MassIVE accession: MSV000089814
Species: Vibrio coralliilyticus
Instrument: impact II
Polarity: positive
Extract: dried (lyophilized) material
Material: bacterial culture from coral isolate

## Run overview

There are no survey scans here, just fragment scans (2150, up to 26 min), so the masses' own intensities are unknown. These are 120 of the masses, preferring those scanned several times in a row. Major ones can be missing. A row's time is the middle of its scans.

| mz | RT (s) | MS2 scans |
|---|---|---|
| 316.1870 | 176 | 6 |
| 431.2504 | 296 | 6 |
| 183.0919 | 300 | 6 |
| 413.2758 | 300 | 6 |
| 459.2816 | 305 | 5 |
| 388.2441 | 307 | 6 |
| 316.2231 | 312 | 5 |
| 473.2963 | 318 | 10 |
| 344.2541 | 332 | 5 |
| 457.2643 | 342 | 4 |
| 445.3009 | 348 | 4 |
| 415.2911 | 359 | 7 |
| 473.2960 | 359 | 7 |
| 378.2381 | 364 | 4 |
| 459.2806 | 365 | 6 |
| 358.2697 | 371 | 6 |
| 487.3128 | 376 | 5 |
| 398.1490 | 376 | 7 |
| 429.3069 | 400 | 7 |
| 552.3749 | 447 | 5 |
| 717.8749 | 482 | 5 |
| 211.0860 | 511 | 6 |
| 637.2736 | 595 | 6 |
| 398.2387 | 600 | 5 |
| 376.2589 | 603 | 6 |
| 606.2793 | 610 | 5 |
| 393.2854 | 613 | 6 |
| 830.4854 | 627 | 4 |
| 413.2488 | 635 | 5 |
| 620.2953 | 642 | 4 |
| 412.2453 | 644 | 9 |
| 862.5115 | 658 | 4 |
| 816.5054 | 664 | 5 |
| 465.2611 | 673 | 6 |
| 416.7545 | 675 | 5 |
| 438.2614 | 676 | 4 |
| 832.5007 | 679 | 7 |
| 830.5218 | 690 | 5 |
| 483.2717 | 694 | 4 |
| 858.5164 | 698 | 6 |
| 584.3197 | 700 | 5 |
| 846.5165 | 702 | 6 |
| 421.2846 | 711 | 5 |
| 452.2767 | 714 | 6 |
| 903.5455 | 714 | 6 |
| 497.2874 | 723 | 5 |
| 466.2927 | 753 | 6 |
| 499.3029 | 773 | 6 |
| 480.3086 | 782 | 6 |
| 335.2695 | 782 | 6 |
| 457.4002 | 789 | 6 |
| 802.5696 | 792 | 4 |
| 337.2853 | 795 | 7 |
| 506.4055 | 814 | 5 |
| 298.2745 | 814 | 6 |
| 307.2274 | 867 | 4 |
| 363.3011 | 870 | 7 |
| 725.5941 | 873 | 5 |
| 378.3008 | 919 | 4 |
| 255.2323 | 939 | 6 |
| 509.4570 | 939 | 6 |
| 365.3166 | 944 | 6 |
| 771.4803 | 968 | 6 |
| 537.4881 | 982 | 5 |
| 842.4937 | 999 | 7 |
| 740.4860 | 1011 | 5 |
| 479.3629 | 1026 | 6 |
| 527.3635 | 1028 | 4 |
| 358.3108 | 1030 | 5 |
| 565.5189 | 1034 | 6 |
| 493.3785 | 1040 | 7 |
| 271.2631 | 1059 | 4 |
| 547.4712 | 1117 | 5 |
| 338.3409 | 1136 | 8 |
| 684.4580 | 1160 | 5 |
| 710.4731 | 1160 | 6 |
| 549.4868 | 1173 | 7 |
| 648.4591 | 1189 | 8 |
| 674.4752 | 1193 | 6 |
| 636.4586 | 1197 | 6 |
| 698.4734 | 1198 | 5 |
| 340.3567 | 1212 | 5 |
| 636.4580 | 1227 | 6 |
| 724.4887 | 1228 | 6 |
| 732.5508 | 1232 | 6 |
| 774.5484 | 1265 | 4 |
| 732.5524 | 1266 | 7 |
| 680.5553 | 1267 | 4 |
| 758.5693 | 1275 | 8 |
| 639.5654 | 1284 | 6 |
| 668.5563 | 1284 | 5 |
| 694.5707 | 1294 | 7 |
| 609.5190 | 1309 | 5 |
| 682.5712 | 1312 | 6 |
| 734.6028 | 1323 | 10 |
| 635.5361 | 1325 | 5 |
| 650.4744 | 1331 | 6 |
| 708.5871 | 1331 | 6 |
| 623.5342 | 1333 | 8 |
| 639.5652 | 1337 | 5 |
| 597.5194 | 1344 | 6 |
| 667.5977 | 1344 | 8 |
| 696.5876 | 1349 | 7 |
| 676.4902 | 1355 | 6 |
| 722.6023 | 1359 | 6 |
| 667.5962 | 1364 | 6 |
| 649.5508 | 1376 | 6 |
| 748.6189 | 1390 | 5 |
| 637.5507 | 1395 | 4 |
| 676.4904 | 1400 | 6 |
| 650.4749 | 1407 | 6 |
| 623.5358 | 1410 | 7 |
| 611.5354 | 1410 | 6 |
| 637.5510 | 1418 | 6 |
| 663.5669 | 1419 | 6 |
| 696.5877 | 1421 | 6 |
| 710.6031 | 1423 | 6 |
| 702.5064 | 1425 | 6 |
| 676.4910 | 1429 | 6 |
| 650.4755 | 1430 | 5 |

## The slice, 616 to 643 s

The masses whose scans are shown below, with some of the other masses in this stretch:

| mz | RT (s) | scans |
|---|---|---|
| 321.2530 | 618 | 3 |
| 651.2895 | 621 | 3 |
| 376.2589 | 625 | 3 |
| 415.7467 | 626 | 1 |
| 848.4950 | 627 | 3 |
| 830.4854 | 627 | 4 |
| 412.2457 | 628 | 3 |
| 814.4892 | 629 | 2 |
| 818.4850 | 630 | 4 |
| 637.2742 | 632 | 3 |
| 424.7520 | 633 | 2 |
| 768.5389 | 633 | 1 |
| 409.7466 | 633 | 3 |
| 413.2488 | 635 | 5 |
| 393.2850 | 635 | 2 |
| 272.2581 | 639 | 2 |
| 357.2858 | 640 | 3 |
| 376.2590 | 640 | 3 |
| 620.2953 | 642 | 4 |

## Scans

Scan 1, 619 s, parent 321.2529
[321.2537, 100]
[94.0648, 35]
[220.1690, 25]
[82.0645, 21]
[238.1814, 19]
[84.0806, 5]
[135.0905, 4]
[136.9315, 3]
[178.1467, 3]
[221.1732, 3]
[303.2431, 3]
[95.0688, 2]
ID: Best ion formula, uncertain: C19H33N2O2+.
Fragment ions:
  321.2537 C19H33N2O2+ (precursor)
  303.2431 C19H31N2O+ (loss of H2O)
  238.1814 C14H24NO2+ (loss of C5H9N)
  220.1690 C14H22NO+ (loss of C5H11NO)
  135.0905 C8H11N2+ (loss of C11H22O2)
  94.0648 C6H8N+
  84.0806 C5H10N+
  82.0645 C5H8N+

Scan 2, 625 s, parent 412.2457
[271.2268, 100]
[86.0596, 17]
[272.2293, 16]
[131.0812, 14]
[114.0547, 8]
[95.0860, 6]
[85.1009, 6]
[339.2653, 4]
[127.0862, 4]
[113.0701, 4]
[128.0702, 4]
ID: lysophosphatidylethanolamine; LPE 13:0; C18H38NO7P; [M+H]+.
Fragment ions:
  271.2268 C16H31O3+ (loss of C2H8NO4P)
  114.0547 C5H8NO2+
  95.0860 C7H11+
  86.0596 C4H8NO+
  85.1009 C6H13+

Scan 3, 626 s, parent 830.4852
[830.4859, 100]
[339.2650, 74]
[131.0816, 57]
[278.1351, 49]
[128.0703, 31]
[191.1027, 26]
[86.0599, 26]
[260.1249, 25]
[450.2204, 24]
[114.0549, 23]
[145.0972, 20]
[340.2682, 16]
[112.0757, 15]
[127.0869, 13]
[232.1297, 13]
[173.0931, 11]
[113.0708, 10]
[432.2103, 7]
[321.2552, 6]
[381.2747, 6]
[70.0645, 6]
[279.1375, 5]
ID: Likely Amphibactin S, CCCCCCC=CCCCCCC(=O)NC(CCCN(O)C(C)=O)C(=O)NC(CCCN(O)C(C)=O)C(=O)NC(CO)C(=O)NC(CCCN(O)C(C)=O)C(=O)O or a close isomer (C38H67N7O13, [M+H]+). Class: Carboxylic acids and derivatives.
Fragment ions:
  830.4859 C38H68N7O13+ (precursor)
  339.2650 C19H35N2O3+
  173.0931 C7H13N2O3+
  145.0972 C6H13N2O2+
  131.0816 C5H11N2O2+
  128.0703 C6H10NO2+
  127.0869 C6H11N2O+
  114.0549 C5H8NO2+
  113.0708 C5H9N2O+
  112.0757 C6H10NO+
  86.0599 C4H8NO+
  70.0645 C4H8N+

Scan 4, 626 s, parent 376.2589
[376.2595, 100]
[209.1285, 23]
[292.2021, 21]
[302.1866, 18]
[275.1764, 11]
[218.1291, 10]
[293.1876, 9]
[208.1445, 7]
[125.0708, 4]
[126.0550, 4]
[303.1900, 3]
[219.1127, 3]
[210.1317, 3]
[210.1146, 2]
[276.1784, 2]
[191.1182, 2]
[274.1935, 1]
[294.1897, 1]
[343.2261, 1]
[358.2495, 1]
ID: Likely CC(C)(C)C(=O)Nc1cc(NC(=O)C(C)(C)C)cc(NC(=O)C(C)(C)C)c1 (C21H33N3O3, [M+H]+). Class: Benzene and substituted derivatives.
Fragment ions:
  376.2595 C21H34N3O3+ (precursor)
  302.1866 C17H24N3O2+ (loss of C4H10O)
  292.2021 C16H26N3O2+ (*Nc1cc(NC(=O)C(C)(C)C)cc(NC(=O)C(C)(C)C)c1)
  275.1764 C16H23N2O2+ (*c1cc(NC(=O)C(C)(C)C)cc(NC(=O)C(C)(C)C)c1)
  219.1127 C12H15N2O2+ (loss of C9H19NO)
  218.1291 C12H16N3O+ (loss of C9H18O2)
  209.1285 C11H17N2O2+ (loss of C10H17NO)
  208.1445 C11H18N3O+ (loss of C10H16O2)
  191.1182 C11H15N2O+ (loss of C10H19NO2)
  126.0550 C6H8NO2+
  125.0708 C6H9N2O+
Candidates for C21H33N3O3 [M+H]+, with the chance of each:
  71% CC(C)(C)C(=O)Nc1cc(NC(=O)C(C)(C)C)cc(NC(=O)C(C)(C)C)c1
  29% not listed

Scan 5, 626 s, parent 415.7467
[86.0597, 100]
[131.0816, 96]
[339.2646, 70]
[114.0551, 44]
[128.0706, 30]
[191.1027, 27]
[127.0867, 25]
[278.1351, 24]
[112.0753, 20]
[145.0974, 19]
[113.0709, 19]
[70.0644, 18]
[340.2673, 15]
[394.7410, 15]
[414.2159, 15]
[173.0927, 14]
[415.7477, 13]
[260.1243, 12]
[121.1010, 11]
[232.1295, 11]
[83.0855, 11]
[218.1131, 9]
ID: Fragments with one fitting formula: 121.1010 C9H13+, 114.0551 C5H8NO2+, 113.0709 C5H9N2O+, 86.0597 C4H8NO+, 83.0855 C6H11+, 70.0644 C4H8N+. Often a marker: 70.0644 (proline immonium); isomers are possible.

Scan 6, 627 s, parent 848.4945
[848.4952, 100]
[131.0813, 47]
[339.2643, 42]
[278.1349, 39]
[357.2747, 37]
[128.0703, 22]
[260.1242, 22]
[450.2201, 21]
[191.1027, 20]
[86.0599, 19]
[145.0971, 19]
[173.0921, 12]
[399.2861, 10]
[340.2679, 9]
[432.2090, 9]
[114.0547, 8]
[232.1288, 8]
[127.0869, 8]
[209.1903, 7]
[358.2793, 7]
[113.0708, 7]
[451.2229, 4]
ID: Ion C38H70N7O14+, likely [M+H]+ of C38H69N7O14; structure open.
Fragment ions:
  848.4952 C38H70N7O14+ (precursor)
  339.2643 C19H35N2O3+
  209.1903 C14H25O+
  173.0921 C7H13N2O3+
  145.0971 C6H13N2O2+
  131.0813 C5H11N2O2+
  128.0703 C6H10NO2+
  127.0869 C6H11N2O+
  114.0547 C5H8NO2+
  113.0708 C5H9N2O+
  86.0599 C4H8NO+
Candidates for C38H69N7O14 [M+H]+, with the chance of each:
  20% CCCCCCCCCCCC(O)CC(=O)NC(CCCN(O)C(C)=O)C(=O)NC(CCCN(O)C(C)=O)C(=O)NC(CO)C(=O)NC(CCCN(O)C(C)=O)C(=O)O (in silico)
  80% not listed

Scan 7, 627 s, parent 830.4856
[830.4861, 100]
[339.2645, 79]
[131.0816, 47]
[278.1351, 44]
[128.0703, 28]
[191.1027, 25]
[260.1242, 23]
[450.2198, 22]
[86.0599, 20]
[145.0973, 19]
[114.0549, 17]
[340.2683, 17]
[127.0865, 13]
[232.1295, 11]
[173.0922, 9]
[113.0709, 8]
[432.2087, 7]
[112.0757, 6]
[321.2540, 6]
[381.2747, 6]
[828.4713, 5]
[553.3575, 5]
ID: Comes out with scan 6, and together they fit one molecule, C38H69N7O14, as [M+H]+ there and [M+H-H2O]+ here. Without that clue: Likely Amphibactin S, CCCCCCC=CCCCCCC(=O)NC(CCCN(O)C(C)=O)C(=O)NC(CCCN(O)C(C)=O)C(=O)NC(CO)C(=O)NC(CCCN(O)C(C)=O)C(=O)O or a close isomer (C38H67N7O13, [M+H]+). Class: Carboxylic acids and derivatives.
Fragment ions:
  830.4861 C38H68N7O13+ (precursor)
  339.2645 C19H35N2O3+
  321.2540 C19H33N2O2+
  173.0922 C7H13N2O3+
  145.0973 C6H13N2O2+
  131.0816 C5H11N2O2+
  128.0703 C6H10NO2+
  127.0865 C6H11N2O+
  114.0549 C5H8NO2+
  113.0709 C5H9N2O+
  112.0757 C6H10NO+
  86.0599 C4H8NO+

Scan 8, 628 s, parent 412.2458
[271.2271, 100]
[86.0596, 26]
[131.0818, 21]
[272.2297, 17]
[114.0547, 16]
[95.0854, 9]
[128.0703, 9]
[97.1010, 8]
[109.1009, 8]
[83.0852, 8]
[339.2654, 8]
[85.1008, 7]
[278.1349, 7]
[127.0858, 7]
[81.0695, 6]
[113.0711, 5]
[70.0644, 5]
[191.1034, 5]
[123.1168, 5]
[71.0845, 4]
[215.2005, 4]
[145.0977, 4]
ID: Fragments are those of a lysophosphatidylethanolamine. Mass fits LPE 13:0, C18H38NO7P, as [M+H]+.
Fragment ions:
  271.2271 C16H31O3+ (loss of C2H8NO4P)
  215.2005 C13H27O2+ (loss of C5H12NO5P)
  128.0703 C6H10NO2+
  123.1168 C9H15+
  114.0547 C5H8NO2+
  109.1009 C8H13+
  97.1010 C7H13+
  95.0854 C7H11+
  86.0596 C4H8NO+
  85.1008 C6H13+
  83.0852 C6H11+
  81.0695 C6H9+
  71.0845 C5H11+
  70.0644 C4H8N+

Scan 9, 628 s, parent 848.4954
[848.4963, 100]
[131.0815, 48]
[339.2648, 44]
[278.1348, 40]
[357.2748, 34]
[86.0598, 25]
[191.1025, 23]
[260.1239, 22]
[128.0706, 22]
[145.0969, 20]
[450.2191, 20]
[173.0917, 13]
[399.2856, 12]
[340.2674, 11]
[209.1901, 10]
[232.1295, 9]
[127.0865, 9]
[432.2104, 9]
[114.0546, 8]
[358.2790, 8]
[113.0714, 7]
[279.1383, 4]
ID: Ion C38H70N7O14+, likely [M+H]+ of C38H69N7O14; structure open.
Fragment ions:
  848.4963 C38H70N7O14+ (precursor)
  339.2648 C19H35N2O3+
  209.1901 C14H25O+
  173.0917 C7H13N2O3+
  145.0969 C6H13N2O2+
  131.0815 C5H11N2O2+
  128.0706 C6H10NO2+
  127.0865 C6H11N2O+
  114.0546 C5H8NO2+
  113.0714 C5H9N2O+
  86.0598 C4H8NO+
Candidates for C38H69N7O14 [M+H]+, with the chance of each:
  20% CCCCCCCCCCCC(O)CC(=O)NC(CCCN(O)C(C)=O)C(=O)NC(CCCN(O)C(C)=O)C(=O)NC(CO)C(=O)NC(CCCN(O)C(C)=O)C(=O)O (in silico)
  80% not listed

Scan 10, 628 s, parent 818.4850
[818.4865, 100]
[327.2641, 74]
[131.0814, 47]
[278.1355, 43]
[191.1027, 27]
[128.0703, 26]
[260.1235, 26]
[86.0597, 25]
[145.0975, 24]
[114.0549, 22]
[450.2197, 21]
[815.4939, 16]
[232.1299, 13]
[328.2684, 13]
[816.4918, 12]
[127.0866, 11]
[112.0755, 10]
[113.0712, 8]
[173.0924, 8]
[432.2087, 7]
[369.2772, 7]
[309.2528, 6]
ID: Ion C37H68N7O13+, likely [M+H]+ of C37H67N7O13; structure open. Class: Carboxylic acids and derivatives.
Fragment ions:
  818.4865 C37H68N7O13+ (precursor)
  327.2641 C18H35N2O3+
  309.2528 C18H33N2O2+
  173.0924 C7H13N2O3+
  145.0975 C6H13N2O2+
  131.0814 C5H11N2O2+
  128.0703 C6H10NO2+
  127.0866 C6H11N2O+
  114.0549 C5H8NO2+
  113.0712 C5H9N2O+
  112.0755 C6H10NO+
  86.0597 C4H8NO+
Candidates for C37H67N7O13 [M+H]+, with the chance of each:
  11% CC(=O)N(O)CCCC(NC(=O)C(CO)NC(=O)C(CCCN(O)C(C)=O)NC(=O)C(CCCN(O)C(C)=O)NC(=O)CCCCCCCCCC(C)C)C(=O)O (in silico)
  6% CCCCCCCCCCCCC(=O)NC(CCCN(O)C(C)=O)C(=O)NC(CCCN(O)C(C)=O)C(=O)NC(CO)C(=O)NC(CCCN(O)C(C)=O)C(=O)O (in silico)
  3% CCC(C)CCCCCCCCC(=O)NC(CCCN(O)C(C)=O)C(=O)NC(CCCN(O)C(C)=O)C(=O)NC(CO)C(=O)NC(CCCN(O)C(C)=O)C(=O)O (in silico)
  80% not listed

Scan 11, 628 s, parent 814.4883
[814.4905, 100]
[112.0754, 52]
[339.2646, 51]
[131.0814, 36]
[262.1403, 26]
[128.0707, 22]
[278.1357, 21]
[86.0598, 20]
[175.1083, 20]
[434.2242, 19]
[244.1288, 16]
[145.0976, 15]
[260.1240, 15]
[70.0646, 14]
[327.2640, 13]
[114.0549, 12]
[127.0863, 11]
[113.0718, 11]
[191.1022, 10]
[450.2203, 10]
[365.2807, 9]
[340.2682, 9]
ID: Fragments with one fitting formula: 114.0549 C5H8NO2+, 113.0718 C5H9N2O+, 86.0598 C4H8NO+, 70.0646 C4H8N+. Often a marker: 70.0646 (proline immonium); isomers are possible.

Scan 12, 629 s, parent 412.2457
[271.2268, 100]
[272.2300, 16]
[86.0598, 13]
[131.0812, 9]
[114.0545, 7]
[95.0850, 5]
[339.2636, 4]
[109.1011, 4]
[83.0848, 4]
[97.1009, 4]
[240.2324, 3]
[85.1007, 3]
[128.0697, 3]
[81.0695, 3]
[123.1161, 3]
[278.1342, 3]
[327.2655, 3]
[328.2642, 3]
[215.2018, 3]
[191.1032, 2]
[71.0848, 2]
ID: Fragments are those of a lysophosphatidylethanolamine. Mass fits LPE 13:0, C18H38NO7P, as [M+H]+. Branching and the place of the chain on the backbone are not determined.
Fragment ions:
  271.2268 C16H31O3+ (loss of C2H8NO4P)
  114.0545 C5H8NO2+
  109.1011 C8H13+
  95.0850 C7H11+
  86.0598 C4H8NO+
  83.0848 C6H11+

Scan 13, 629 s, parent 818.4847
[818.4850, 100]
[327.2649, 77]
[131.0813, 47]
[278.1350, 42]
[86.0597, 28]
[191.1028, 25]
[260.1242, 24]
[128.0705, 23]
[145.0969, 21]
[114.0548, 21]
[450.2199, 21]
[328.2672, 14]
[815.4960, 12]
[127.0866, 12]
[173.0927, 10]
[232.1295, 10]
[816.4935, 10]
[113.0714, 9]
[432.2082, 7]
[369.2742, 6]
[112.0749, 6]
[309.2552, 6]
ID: Ion C37H68N7O13+, likely [M+H]+ of C37H67N7O13; structure open. Class: Carboxylic acids and derivatives.
Fragment ions:
  818.4850 C37H68N7O13+ (precursor)
  327.2649 C18H35N2O3+
  173.0927 C7H13N2O3+
  145.0969 C6H13N2O2+
  131.0813 C5H11N2O2+
  128.0705 C6H10NO2+
  127.0866 C6H11N2O+
  114.0548 C5H8NO2+
  113.0714 C5H9N2O+
  112.0749 C6H10NO+
  86.0597 C4H8NO+
Candidates for C37H67N7O13 [M+H]+, with the chance of each:
  11% CC(=O)N(O)CCCC(NC(=O)C(CO)NC(=O)C(CCCN(O)C(C)=O)NC(=O)C(CCCN(O)C(C)=O)NC(=O)CCCCCCCCCC(C)C)C(=O)O (in silico)
  6% CCCCCCCCCCCCC(=O)NC(CCCN(O)C(C)=O)C(=O)NC(CCCN(O)C(C)=O)C(=O)NC(CO)C(=O)NC(CCCN(O)C(C)=O)C(=O)O (in silico)
  3% CCC(C)CCCCCCCCC(=O)NC(CCCN(O)C(C)=O)C(=O)NC(CCCN(O)C(C)=O)C(=O)NC(CO)C(=O)NC(CCCN(O)C(C)=O)C(=O)O (in silico)
  80% not listed

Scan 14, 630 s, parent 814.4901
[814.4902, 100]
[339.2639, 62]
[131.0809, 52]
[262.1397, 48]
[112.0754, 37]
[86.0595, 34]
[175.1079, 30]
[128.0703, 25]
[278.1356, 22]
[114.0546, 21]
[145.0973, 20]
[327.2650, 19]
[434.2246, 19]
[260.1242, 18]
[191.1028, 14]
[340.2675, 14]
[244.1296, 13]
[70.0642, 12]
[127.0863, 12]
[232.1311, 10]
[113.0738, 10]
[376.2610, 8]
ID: Fragments with one fitting formula: 131.0809 C5H11N2O2+, 114.0546 C5H8NO2+, 86.0595 C4H8NO+, 70.0642 C4H8N+. Often a marker: 70.0642 (proline immonium); isomers are possible.

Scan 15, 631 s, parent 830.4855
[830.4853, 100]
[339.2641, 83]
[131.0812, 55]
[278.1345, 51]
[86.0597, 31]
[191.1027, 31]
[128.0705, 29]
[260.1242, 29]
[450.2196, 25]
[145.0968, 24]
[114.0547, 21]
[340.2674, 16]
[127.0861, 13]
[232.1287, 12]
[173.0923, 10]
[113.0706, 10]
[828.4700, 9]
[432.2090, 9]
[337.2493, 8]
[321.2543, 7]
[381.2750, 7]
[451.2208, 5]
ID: Comes out with scan 6, and the two masses fit one molecule, C38H69N7O14, as [M+H]+ there and [M+H-H2O]+ here. Going by this scan only: Likely Amphibactin S, CCCCCCC=CCCCCCC(=O)NC(CCCN(O)C(C)=O)C(=O)NC(CCCN(O)C(C)=O)C(=O)NC(CO)C(=O)NC(CCCN(O)C(C)=O)C(=O)O or a close isomer (C38H67N7O13, [M+H]+). Class: Carboxylic acids and derivatives.
Fragment ions:
  830.4853 C38H68N7O13+ (precursor)
  339.2641 C19H35N2O3+
  337.2493 C19H33N2O3+
  321.2543 C19H33N2O2+
  173.0923 C7H13N2O3+
  145.0968 C6H13N2O2+
  131.0812 C5H11N2O2+
  128.0705 C6H10NO2+
  127.0861 C6H11N2O+
  114.0547 C5H8NO2+
  113.0706 C5H9N2O+
  86.0597 C4H8NO+

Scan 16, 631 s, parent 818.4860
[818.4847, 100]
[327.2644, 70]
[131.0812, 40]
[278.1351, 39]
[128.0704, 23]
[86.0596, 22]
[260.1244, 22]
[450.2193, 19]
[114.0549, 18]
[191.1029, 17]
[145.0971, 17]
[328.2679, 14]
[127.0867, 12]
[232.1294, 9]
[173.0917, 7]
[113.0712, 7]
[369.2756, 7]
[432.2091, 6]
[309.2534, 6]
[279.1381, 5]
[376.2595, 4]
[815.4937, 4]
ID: Ion C37H68N7O13+, likely [M+H]+ of C37H67N7O13; structure open. Class: Carboxylic acids and derivatives.
Fragment ions:
  818.4847 C37H68N7O13+ (precursor)
  376.2595 C21H34N3O3+
  327.2644 C18H35N2O3+
  309.2534 C18H33N2O2+
  173.0917 C7H13N2O3+
  145.0971 C6H13N2O2+
  131.0812 C5H11N2O2+
  128.0704 C6H10NO2+
  127.0867 C6H11N2O+
  114.0549 C5H8NO2+
  113.0712 C5H9N2O+
  86.0596 C4H8NO+
Candidates for C37H67N7O13 [M+H]+, with the chance of each:
  11% CC(=O)N(O)CCCC(NC(=O)C(CO)NC(=O)C(CCCN(O)C(C)=O)NC(=O)C(CCCN(O)C(C)=O)NC(=O)CCCCCCCCCC(C)C)C(=O)O (in silico)
  6% CCCCCCCCCCCCC(=O)NC(CCCN(O)C(C)=O)C(=O)NC(CCCN(O)C(C)=O)C(=O)NC(CO)C(=O)NC(CCCN(O)C(C)=O)C(=O)O (in silico)
  3% CCC(C)CCCCCCCCC(=O)NC(CCCN(O)C(C)=O)C(=O)NC(CCCN(O)C(C)=O)C(=O)NC(CO)C(=O)NC(CCCN(O)C(C)=O)C(=O)O (in silico)
  80% not listed

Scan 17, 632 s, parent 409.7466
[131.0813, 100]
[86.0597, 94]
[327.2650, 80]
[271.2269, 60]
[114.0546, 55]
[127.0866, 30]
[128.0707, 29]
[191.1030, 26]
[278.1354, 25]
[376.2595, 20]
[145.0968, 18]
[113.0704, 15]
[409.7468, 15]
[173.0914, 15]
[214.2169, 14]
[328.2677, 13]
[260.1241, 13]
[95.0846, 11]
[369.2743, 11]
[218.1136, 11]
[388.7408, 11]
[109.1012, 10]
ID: Fragments with one fitting formula: 114.0546 C5H8NO2+, 109.1012 C8H13+, 86.0597 C4H8NO+.

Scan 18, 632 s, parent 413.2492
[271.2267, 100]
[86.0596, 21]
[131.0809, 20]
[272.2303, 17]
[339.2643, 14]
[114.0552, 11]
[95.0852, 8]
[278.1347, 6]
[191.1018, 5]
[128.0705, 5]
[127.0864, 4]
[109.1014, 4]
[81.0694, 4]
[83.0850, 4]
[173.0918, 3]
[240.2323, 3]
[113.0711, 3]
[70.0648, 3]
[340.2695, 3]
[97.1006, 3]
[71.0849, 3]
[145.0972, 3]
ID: Probably LPE 13:0, C18H38NO7P, as [M+H]+. What was isolated is the M+1 isotope of that ion.

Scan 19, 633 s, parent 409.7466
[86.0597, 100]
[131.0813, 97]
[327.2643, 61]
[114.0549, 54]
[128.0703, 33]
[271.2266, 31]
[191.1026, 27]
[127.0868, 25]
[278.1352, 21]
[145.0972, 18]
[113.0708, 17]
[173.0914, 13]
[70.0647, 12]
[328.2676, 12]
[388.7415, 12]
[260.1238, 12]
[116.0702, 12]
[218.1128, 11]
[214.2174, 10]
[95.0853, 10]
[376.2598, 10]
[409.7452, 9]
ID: Fragments with one fitting formula: 116.0702 C5H10NO2+, 114.0549 C5H8NO2+, 113.0708 C5H9N2O+, 95.0853 C7H11+, 86.0597 C4H8NO+, 70.0647 C4H8N+.

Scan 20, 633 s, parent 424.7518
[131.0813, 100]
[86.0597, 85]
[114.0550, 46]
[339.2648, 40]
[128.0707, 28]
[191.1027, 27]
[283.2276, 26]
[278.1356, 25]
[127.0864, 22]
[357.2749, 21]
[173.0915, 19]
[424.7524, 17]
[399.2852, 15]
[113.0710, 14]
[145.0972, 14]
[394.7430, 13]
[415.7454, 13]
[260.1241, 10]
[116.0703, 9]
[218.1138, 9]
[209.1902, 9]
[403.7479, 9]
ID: Mass differences fit CH2O to 394.7430. Fragments with one fitting formula: 116.0703 C5H10NO2+, 114.0550 C5H8NO2+, 113.0710 C5H9N2O+, 86.0597 C4H8NO+.

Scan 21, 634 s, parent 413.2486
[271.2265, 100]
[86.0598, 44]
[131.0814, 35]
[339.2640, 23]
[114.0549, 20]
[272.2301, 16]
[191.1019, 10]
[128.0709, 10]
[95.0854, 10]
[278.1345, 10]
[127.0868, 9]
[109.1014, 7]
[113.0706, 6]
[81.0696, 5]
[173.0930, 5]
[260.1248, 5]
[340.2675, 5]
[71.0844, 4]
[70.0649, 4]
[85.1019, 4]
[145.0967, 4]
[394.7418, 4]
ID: Best ion formula, uncertain: C18H39NO7P+. What was isolated is the M+1 isotope of that ion.

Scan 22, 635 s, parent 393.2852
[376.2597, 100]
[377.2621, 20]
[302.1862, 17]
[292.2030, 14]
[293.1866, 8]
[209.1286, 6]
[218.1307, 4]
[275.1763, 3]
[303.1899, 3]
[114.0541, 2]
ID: Tentatively CC(C)(C)C(=O)Nc1cc(NC(=O)C(C)(C)C)cc(NC(=O)C(C)(C)C)c1 (C21H33N3O3, [M+NH4]+). Class: Benzene and substituted derivatives.
Fragment ions:
  376.2597 C21H34N3O3+ (loss of NH3)
  293.1866 C16H25N2O3+ (loss of C5H12N2)
  292.2030 C16H26N3O2+ (loss of C5H11NO)
  209.1286 C11H17N2O2+ (loss of C10H20N2O)
Candidates for C21H33N3O3 [M+NH4]+, with the chance of each:
  67% CC(C)(C)C(=O)Nc1cc(NC(=O)C(C)(C)C)cc(NC(=O)C(C)(C)C)c1
  5% N-[3,5-bis(2-methylbutanoylamino)phenyl]-2-methylbutanamide, CCC(C)C(=O)Nc1cc(NC(=O)C(C)CC)cc(NC(=O)C(C)CC)c1
  28% not listed

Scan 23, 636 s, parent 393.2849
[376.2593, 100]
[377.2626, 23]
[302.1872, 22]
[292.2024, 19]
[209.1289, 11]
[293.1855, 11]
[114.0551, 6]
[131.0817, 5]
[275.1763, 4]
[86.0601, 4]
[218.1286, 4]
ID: Tentatively CC(C)(C)C(=O)Nc1cc(NC(=O)C(C)(C)C)cc(NC(=O)C(C)(C)C)c1 (C21H33N3O3, [M+NH4]+). Class: Benzene and substituted derivatives.
Fragment ions:
  376.2593 C21H34N3O3+ (loss of NH3)
  293.1855 C16H25N2O3+ (loss of C5H12N2)
  292.2024 C16H26N3O2+ (loss of C5H11NO)
  275.1763 C16H23N2O2+ (loss of C5H14N2O)
  209.1289 C11H17N2O2+ (loss of C10H20N2O)
  131.0817 C5H11N2O2+
  114.0551 C5H8NO2+
Candidates for C21H33N3O3 [M+NH4]+, with the chance of each:
  66% CC(C)(C)C(=O)Nc1cc(NC(=O)C(C)(C)C)cc(NC(=O)C(C)(C)C)c1
  5% N-[3,5-bis(2-methylbutanoylamino)phenyl]-2-methylbutanamide, CCC(C)C(=O)Nc1cc(NC(=O)C(C)CC)cc(NC(=O)C(C)CC)c1
  29% not listed

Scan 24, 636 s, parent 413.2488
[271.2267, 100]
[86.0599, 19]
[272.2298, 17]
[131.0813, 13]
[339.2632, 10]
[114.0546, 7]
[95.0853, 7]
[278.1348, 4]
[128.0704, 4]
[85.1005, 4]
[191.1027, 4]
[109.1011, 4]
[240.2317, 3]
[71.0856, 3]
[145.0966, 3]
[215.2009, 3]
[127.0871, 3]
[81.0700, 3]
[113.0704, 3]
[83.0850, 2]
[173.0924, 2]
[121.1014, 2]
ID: Tentatively the lipid LPE 13:0 (C18H38NO7P, [M+H]+). What was isolated is the M+1 isotope of that ion.

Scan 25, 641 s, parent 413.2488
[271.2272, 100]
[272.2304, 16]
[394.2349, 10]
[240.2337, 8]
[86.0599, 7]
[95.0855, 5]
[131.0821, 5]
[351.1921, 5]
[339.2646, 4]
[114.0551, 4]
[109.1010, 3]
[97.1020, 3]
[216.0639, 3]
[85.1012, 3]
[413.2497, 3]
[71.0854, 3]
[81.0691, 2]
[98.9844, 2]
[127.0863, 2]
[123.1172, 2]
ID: Best ion formula, uncertain: C18H39NO7P+. Class: Glycerophospholipids. What was isolated is the M+1 isotope of that ion.

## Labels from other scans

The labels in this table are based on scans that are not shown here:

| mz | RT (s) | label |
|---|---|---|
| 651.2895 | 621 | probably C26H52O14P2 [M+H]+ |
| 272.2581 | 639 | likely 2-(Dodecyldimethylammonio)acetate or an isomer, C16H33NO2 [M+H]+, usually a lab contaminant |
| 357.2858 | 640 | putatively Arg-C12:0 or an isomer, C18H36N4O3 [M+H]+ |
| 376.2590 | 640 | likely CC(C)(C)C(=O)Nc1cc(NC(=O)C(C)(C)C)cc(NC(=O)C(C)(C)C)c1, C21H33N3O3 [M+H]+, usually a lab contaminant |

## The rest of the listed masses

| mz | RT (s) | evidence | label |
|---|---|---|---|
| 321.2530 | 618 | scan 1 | tentatively C19H33N2O2+ |
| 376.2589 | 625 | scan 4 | likely CC(C)(C)C(=O)Nc1cc(NC(=O)C(C)(C)C)cc(NC(=O)C(C)(C)C)c1, C21H33N3O3 [M+H]+, usually a lab contaminant |
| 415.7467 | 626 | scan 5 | not assigned |
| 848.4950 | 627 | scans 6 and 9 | probably C38H69N7O14 [M+H]+ |
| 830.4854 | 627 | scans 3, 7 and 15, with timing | likely Amphibactin S or an isomer, C38H67N7O13 [M+H]+, though it may just be [M+H-H2O]+ of the molecule that gives 848.4950 (C38H69N7O14) |
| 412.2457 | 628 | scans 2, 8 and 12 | LPE 13:0, C18H38NO7P [M+H]+ |
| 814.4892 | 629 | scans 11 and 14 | not assigned |
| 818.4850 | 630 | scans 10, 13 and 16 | probably C37H67N7O13 [M+H]+ |
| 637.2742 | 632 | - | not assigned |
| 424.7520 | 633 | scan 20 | not assigned |
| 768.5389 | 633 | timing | probably [2M+NH4]+ of the molecule that gives 393.2850 (C21H33N3O3), usually a lab contaminant |
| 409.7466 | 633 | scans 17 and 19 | not assigned |
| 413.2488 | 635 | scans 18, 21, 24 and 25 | perhaps an isotope peak of C18H39NO7P+ |
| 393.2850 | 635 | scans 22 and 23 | tentatively CC(C)(C)C(=O)Nc1cc(NC(=O)C(C)(C)C)cc(NC(=O)C(C)(C)C)c1, C21H33N3O3 [M+NH4]+, usually a lab contaminant |
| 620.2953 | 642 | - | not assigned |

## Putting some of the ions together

- At 635 s, 2 masses probably come from one molecule, tentatively CC(C)(C)C(=O)Nc1cc(NC(=O)C(C)(C)C)cc(NC(=O)C(C)(C)C)c1 (C21H33N3O3), usually a lab contaminant: 393.2850 [M+NH4]+ and 768.5389 [2M+NH4]+.